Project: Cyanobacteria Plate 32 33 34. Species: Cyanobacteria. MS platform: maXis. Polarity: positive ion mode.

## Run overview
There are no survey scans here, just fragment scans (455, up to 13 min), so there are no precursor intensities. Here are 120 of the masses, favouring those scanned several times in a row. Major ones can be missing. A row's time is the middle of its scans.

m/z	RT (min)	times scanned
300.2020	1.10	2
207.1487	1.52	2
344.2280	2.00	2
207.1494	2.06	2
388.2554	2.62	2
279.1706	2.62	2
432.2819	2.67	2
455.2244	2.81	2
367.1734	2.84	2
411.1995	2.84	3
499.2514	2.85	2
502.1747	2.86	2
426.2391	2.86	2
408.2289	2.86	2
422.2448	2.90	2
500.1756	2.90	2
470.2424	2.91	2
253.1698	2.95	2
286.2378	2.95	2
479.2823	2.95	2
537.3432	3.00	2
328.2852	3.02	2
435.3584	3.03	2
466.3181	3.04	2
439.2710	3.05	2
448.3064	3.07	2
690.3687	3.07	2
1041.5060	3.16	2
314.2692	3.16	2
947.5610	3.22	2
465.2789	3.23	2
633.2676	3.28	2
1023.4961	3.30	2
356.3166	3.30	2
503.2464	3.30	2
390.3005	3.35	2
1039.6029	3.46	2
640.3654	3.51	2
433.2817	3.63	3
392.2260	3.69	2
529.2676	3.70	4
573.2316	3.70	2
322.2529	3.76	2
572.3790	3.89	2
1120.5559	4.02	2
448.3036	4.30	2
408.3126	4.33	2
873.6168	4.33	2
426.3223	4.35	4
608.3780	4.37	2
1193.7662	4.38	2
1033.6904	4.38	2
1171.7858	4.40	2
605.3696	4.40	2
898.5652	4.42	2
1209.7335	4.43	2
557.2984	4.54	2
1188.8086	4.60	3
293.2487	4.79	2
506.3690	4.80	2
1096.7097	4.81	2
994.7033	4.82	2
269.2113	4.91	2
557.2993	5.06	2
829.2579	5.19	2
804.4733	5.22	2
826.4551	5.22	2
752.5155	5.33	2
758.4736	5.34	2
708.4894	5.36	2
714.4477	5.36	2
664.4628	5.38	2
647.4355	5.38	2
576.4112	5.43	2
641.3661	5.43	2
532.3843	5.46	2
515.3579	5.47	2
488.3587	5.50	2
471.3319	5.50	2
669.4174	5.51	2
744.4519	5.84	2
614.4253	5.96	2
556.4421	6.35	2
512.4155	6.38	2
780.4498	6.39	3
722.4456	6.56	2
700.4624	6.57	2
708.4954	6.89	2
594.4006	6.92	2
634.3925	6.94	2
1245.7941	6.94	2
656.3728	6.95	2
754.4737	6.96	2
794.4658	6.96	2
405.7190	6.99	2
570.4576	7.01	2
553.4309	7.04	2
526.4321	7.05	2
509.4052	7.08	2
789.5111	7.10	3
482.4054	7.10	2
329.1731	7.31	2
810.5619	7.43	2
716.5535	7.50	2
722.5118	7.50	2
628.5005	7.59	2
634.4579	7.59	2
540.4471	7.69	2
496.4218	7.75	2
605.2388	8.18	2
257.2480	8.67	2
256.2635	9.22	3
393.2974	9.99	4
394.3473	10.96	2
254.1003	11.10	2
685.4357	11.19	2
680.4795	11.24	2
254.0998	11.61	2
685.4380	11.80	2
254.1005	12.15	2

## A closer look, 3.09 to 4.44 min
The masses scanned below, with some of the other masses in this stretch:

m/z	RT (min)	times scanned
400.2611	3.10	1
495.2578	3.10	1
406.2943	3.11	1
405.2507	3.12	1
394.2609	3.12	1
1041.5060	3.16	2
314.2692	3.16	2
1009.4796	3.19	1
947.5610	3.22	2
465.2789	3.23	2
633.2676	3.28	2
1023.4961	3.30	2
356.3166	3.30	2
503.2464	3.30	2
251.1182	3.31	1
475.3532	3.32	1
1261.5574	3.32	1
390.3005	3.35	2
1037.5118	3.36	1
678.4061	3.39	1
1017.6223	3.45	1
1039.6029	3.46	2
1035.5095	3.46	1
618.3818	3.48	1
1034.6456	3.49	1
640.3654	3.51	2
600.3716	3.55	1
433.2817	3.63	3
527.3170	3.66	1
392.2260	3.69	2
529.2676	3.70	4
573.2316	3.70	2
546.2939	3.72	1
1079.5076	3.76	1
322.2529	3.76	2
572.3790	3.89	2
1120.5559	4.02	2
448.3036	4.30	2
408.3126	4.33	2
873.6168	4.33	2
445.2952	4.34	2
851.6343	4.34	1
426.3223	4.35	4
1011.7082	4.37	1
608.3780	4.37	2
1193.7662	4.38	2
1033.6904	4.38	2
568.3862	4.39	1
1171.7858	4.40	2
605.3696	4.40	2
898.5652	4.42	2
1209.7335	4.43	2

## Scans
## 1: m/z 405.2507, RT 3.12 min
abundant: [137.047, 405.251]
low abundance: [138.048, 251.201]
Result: Likely formula C21H32N4O4 ([M+H]+, ion C21H33N4O4+). Class: Imidazopyrimidines.
Fragment ions:
  137.047: C5H5N4O+
  405.251: precursor

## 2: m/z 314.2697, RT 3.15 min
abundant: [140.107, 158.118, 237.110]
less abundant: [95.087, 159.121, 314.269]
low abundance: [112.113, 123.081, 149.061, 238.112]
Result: Ion formula C18H36NO3+; adduct and structure open.
Fragment ions:
  140.107: C8H14NO+
  158.118: C8H16NO2+
  314.269: precursor

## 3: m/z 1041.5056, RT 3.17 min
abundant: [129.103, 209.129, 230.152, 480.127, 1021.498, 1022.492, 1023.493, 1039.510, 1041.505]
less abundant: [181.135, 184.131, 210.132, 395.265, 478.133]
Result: Mass differences fit H2O to 1023.493, HF to 1021.498. Low-mass fragments fit 129.103 C6H13N2O+.

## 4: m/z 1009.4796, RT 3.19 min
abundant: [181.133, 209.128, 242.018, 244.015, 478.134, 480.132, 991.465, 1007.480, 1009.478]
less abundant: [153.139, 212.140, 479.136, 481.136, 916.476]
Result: Mass differences fit H2O to 991.465. Low-mass fragments fit 153.139 C9H17N2+.

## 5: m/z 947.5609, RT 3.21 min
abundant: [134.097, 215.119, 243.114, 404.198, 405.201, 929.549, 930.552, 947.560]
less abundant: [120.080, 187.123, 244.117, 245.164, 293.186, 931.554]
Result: Mass differences fit H2O to 929.549. Low-mass fragments fit 134.097 C9H12N+, 120.080 C8H10N+. Commonly read as 120.080 (phenylalanine immonium), though other structures fit.

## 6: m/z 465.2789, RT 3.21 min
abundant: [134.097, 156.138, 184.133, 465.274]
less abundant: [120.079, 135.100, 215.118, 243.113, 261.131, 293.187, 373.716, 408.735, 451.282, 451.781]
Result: Low-mass fragments fit 134.097 C9H12N+. Ranked ion formulas (unconfirmed): C25H41N2O4S+ 0.11.

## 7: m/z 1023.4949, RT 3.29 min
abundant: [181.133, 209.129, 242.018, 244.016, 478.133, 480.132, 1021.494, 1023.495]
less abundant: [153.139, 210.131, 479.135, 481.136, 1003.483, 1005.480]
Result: Mass differences fit H2O to 1005.480, HF to 1003.483. Low-mass fragments fit 153.139 C9H17N2+.

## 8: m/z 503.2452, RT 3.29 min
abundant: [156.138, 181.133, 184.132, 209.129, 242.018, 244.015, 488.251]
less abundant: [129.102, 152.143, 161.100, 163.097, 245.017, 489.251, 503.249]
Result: Low-mass fragments fit 152.143 C10H18N+.

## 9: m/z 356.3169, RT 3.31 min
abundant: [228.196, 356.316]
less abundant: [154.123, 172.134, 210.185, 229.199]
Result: Likely formula C21H41NO3 ([M+H]+, ion C21H42NO3+). Class: Fatty Acyls.
Fragment ions:
  154.123: C9H16NO+
  172.134: C9H18NO2+
  210.185: C13H24NO+
  228.196: C13H26NO2+
  356.316: precursor

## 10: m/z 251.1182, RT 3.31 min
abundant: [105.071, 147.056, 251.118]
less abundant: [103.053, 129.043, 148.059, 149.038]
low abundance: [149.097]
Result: Likely formula C16H14N2O ([M+H]+, ion C16H15N2O+).
Fragment ions:
  105.071: C8H9+
  147.056: C8H7N2O+
  251.118: precursor

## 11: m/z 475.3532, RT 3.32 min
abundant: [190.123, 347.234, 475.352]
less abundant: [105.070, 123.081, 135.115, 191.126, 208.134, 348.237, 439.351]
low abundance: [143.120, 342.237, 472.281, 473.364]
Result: Ranked ion formulas (unconfirmed): C28H47N2O4+ 0.70. Top candidate: [M+H]+ of C28H46N2O4. If C28H47N2O4+: assigned ions: 347.234 C20H31N2O3+, 208.134 C12H18NO2+, 190.123 C12H16NO+, 123.081 C8H11O+, 105.070 C8H9+.

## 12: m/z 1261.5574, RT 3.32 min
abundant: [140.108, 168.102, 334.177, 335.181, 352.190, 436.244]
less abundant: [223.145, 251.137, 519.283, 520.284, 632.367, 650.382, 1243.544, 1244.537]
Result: Mass differences fit H2O to 1243.544. Low-mass fragments fit 140.108 C8H14NO+.

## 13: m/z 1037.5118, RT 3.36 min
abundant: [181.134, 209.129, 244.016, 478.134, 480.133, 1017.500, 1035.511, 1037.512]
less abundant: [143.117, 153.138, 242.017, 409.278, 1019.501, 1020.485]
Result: Mass differences fit NH3 to 1020.485, H2O to 1019.501, HF to 1017.500. Low-mass fragments fit 153.138 C9H17N2+.

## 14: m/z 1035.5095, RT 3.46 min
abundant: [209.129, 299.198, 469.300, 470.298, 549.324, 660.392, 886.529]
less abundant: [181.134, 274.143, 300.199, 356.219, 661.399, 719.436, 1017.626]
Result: Unassigned.

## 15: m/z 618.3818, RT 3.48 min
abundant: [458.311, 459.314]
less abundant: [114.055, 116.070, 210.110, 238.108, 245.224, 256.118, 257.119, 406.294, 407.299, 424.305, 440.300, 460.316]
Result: Ion formula probably C38H52NO6+.
Ranked candidates for C38H51NO6 [M+H]+:
  Lolicine B, CC(C)(O)C1CC(O)C2(C=O)C(CCC3(C)C2CCC2Cc4c([nH]c5ccc6c(c45)CC4C(C6=O)C(C)(C)OC4(C)C)C23C)O1, p=0.38
  other, p=0.62
Fragment ions:
  114.055: C5H8NO2+
  116.070: C5H10NO2+
  238.108: C12H16NO4+
  256.118: C12H18NO5+
  406.294: C24H40NO4+
  424.305: C24H42NO5+
  440.300: C24H42NO6+

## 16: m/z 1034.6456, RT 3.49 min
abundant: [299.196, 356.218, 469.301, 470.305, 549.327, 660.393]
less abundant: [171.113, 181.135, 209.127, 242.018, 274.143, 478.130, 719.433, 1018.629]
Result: No confident match or formula.

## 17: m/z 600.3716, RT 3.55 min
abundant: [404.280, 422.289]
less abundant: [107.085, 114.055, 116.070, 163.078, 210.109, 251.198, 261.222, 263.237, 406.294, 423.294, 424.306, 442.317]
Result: Low-mass fragments fit 116.070 C5H10NO2+, 114.055 C5H8NO2+, 107.085 C8H11+.

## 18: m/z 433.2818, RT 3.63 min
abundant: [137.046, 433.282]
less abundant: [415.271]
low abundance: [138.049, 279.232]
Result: Ion formula probably C23H37N4O4+.
Fragment ions:
  137.046: C5H5N4O+
  415.271: C23H35N4O3+
  433.282: precursor

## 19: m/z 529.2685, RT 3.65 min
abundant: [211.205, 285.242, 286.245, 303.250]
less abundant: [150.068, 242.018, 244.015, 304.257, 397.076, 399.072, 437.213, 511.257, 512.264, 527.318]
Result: Likely the lipid SQMG 14:0 (C23H44O11S, [M+H]+).

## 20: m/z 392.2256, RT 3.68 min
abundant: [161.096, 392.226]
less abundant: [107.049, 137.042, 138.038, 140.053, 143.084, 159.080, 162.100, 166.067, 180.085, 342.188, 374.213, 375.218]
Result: Ion formula probably C22H34NO3S+.
Fragment ions:
  107.049: C7H7O+
  137.042: C8H9S+
  140.053: C7H10NS+
  159.080: C11H11O+
  161.096: C11H13O+
  166.067: C9H12NS+
  180.085: C10H14NS+
  342.188: C21H28NOS+
  374.213: C22H32NO2S+
  392.226: precursor

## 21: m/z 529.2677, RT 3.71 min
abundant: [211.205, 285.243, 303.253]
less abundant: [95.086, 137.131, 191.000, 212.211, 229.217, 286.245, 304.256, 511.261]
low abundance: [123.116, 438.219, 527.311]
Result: A weak lead: SQMG 14:0, C23H44O11S, [M+H]+.
Fragment ions:
  95.086: C7H11+
  123.116: C9H15+
  137.131: C10H17+
  191.000: C6H7O5S+
  211.205: C14H27O+
  229.217: C14H29O2+
  285.243: C17H33O3+
  303.253: C17H35O4+

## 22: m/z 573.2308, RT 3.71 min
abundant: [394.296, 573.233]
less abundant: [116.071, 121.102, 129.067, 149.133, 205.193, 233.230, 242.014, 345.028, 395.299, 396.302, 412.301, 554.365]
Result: Comes out with scan 19, and the two masses fit one molecule, C23H44O11S, as [M+H]+ there and [M+2Na-H]+ here. Without that clue: Low-mass fragments fit 149.133 C11H17+, 121.102 C9H13+, 116.071 C5H10NO2+.

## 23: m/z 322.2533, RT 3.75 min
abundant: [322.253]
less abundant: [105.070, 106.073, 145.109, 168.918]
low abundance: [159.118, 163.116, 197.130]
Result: Ion formula probably C23H32N+.
Fragment ions:
  105.070: C8H9+
  159.118: C12H15+
  322.253: precursor

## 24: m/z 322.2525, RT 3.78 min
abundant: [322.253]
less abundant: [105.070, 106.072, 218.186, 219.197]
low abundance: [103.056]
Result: Ion formula probably C23H32N+. A better scan would help confirm this.
Fragment ions:
  105.070: C8H9+
  219.197: C15H25N+•
  322.253: precursor

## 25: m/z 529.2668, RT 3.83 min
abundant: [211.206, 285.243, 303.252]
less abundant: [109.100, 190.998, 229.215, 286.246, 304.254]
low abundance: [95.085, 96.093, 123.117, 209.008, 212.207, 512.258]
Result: A weak lead: SQMG 14:0, C23H44O11S, [M+H]+.
Fragment ions:
  95.085: C7H11+
  109.100: C8H13+
  123.117: C9H15+
  209.008: C9H5O6+
  211.206: C14H27O+
  229.215: C14H29O2+
  285.243: C17H33O3+
  303.252: C17H35O4+

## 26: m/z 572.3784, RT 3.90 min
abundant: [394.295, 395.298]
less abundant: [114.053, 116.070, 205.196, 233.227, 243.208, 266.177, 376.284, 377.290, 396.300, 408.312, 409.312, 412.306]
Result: Low-mass fragments fit 116.070 C5H10NO2+.

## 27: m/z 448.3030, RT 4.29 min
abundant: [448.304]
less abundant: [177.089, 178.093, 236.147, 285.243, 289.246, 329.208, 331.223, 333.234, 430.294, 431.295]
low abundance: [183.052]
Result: Likely formula C24H43NO5 ([M+Na]+, ion C24H43NNaO5+). Another ion of the same compound would help confirm this.
Fragment ions:
  177.089: C9H14NaO2+
  183.052: C8H9NO4+•
  285.243: C17H33O3+
  329.208: C19H30NaO3+
  331.223: C19H32NaO3+
  430.294: C24H41NNaO4+
  448.304: precursor

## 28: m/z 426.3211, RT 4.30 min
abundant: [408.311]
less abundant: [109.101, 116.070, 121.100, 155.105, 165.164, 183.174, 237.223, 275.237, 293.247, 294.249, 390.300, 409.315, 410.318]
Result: Appears at about the same time as scan 27, and the two masses fit one molecule, C24H43NO5, as [M+Na]+ there and [M+H]+ here. That would make the ion C24H44NO5+.
Fragment ions:
  109.101: C8H13+
  116.070: C5H10NO2+
  121.100: C9H13+
  165.164: C12H21+
  183.174: C12H23O+
  237.223: C16H29O+
  275.237: C19H31O+
  293.247: C19H33O2+
  390.300: C24H40NO3+
  408.311: C24H42NO4+

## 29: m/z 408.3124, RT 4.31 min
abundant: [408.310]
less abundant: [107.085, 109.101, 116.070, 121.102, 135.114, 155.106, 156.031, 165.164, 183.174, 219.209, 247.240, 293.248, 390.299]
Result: Ion formula probably C24H42NO4+.
Fragment ions:
  107.085: C8H11+
  109.101: C8H13+
  116.070: C5H10NO2+
  121.102: C9H13+
  155.106: C9H15O2+
  165.164: C12H21+
  183.174: C12H23O+
  219.209: C16H27+
  293.248: C19H33O2+
  390.299: C24H40NO3+
  408.310: precursor

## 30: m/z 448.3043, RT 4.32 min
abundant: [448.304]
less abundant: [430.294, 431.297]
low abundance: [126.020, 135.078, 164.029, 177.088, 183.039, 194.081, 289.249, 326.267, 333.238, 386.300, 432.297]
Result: Likely formula C24H43NO5 ([M+Na]+, ion C24H43NNaO5+). Another ion of the same compound would help confirm this.
Fragment ions:
  135.078: C7H12NaO+
  194.081: C10H12NO3+
  289.249: C18H34NaO+
  333.238: C19H34NaO3+
  386.300: C23H41NNaO2+
  430.294: C24H41NNaO4+
  448.304: precursor

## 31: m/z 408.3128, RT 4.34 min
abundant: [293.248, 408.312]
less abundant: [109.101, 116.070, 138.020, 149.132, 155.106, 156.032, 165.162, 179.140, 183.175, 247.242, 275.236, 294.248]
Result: Ion formula probably C24H42NO4+.
Fragment ions:
  109.101: C8H13+
  116.070: C5H10NO2+
  149.132: C11H17+
  155.106: C9H15O2+
  183.175: C12H23O+
  247.242: C18H31+
  275.236: C19H31O+
  293.248: C19H33O2+
  408.312: precursor

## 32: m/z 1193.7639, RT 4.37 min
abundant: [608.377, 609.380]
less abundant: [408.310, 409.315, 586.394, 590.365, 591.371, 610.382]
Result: Ion formula probably C62H110N2NaO18+. Some main peaks are unassigned, so the spectrum may be mixed.

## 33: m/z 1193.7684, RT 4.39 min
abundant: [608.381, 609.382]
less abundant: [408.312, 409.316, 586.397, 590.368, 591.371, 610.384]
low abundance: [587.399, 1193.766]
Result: Ion formula probably C62H110N2NaO18+. Some main peaks are unassigned, so the spectrum may be mixed.

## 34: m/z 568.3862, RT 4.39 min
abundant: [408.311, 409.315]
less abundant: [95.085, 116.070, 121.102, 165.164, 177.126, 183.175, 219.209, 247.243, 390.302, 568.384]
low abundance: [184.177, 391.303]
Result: Ranked ion formulas (unconfirmed): C31H54NO8+ 0.58. If C31H54NO8+: peaks explained: 408.311 C24H42NO4+, 390.302 C24H40NO3+, 247.243 C18H31+, 183.175 C12H23O+, 177.126 C12H17O+, 165.164 C12H21+, 121.102 C9H13+, 116.070 C5H10NO2+, 95.085 C7H11+.

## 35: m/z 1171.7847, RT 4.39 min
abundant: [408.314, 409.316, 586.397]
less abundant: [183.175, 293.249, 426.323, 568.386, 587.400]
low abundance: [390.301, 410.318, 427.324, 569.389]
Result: Ion formula probably C62H111N2O18+.
Fragment ions:
  183.175: C12H23O+
  293.249: C19H33O2+
  390.301: C24H40NO3+
  408.314: C27H40N2O+•
  426.323: C24H44NO5+

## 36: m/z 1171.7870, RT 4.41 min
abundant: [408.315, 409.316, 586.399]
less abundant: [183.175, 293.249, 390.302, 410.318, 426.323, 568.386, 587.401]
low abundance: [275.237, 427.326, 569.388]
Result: Ion formula probably C62H111N2O18+.
Fragment ions:
  183.175: C12H23O+
  293.249: C19H33O2+
  390.302: C24H40NO3+
  408.315: C27H40N2O+•
  426.323: C24H44NO5+

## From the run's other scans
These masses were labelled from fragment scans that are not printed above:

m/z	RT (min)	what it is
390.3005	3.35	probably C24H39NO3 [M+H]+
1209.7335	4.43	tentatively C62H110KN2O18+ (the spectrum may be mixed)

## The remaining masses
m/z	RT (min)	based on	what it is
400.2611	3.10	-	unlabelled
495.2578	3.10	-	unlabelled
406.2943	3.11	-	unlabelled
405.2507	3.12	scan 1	probably C21H32N4O4 [M+H]+
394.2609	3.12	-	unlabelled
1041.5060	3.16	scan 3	unlabelled
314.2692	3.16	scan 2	C18H36NO3+
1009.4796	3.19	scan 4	unlabelled
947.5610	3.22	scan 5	unlabelled
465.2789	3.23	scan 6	unlabelled
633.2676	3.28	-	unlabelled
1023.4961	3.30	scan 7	unlabelled
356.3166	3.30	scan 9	probably C21H41NO3 [M+H]+
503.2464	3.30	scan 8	unlabelled
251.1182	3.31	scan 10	probably C16H14N2O [M+H]+
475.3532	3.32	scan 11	unlabelled
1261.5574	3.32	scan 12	unlabelled
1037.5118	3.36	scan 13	unlabelled
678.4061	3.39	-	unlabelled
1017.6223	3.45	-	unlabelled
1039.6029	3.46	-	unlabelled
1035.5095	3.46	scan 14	unlabelled
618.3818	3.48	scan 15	tentatively C38H52NO6+
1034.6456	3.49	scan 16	unlabelled
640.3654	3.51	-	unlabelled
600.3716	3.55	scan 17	unlabelled
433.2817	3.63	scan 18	tentatively C23H37N4O4+
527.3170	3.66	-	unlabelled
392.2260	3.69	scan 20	tentatively C22H34NO3S+
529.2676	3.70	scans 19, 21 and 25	likely SQMG 14:0, C23H44O11S [M+H]+
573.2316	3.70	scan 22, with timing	probably [M+2Na-H]+ of the molecule that gives 529.2676 (likely SQMG 14:0)
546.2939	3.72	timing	probably [M+NH4]+ of the molecule that gives 529.2676 (likely SQMG 14:0)
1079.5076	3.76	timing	probably [2M+Na]+ of the molecule that gives 529.2676 (likely SQMG 14:0)
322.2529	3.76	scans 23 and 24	tentatively C23H32N+
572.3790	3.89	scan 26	unlabelled
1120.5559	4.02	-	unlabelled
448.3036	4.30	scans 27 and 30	probably C24H43NO5 [M+Na]+
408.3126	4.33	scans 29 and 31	tentatively C24H42NO4+
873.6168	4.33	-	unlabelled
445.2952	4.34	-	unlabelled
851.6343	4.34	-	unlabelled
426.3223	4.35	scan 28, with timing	probably [M+H]+ of the molecule that gives 448.3036 (C24H43NO5)
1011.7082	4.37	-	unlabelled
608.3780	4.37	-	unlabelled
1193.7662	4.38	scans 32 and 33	tentatively C62H110N2NaO18+ (the spectrum may be mixed)
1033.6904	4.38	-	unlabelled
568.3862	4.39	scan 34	unlabelled
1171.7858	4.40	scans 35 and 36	tentatively C62H111N2O18+
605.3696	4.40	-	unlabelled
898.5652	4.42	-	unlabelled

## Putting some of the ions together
- At 3.70 min, 4 masses probably come from one molecule, likely SQMG 14:0 (C23H44O11S): 529.2676 [M+H]+, 546.2939 [M+NH4]+, 573.2316 [M+2Na-H]+ and 1079.5076 [2M+Na]+.
- At 4.30 min, 2 masses probably come from one molecule, C24H43NO5: 448.3036 [M+Na]+ and 426.3223 [M+H]+.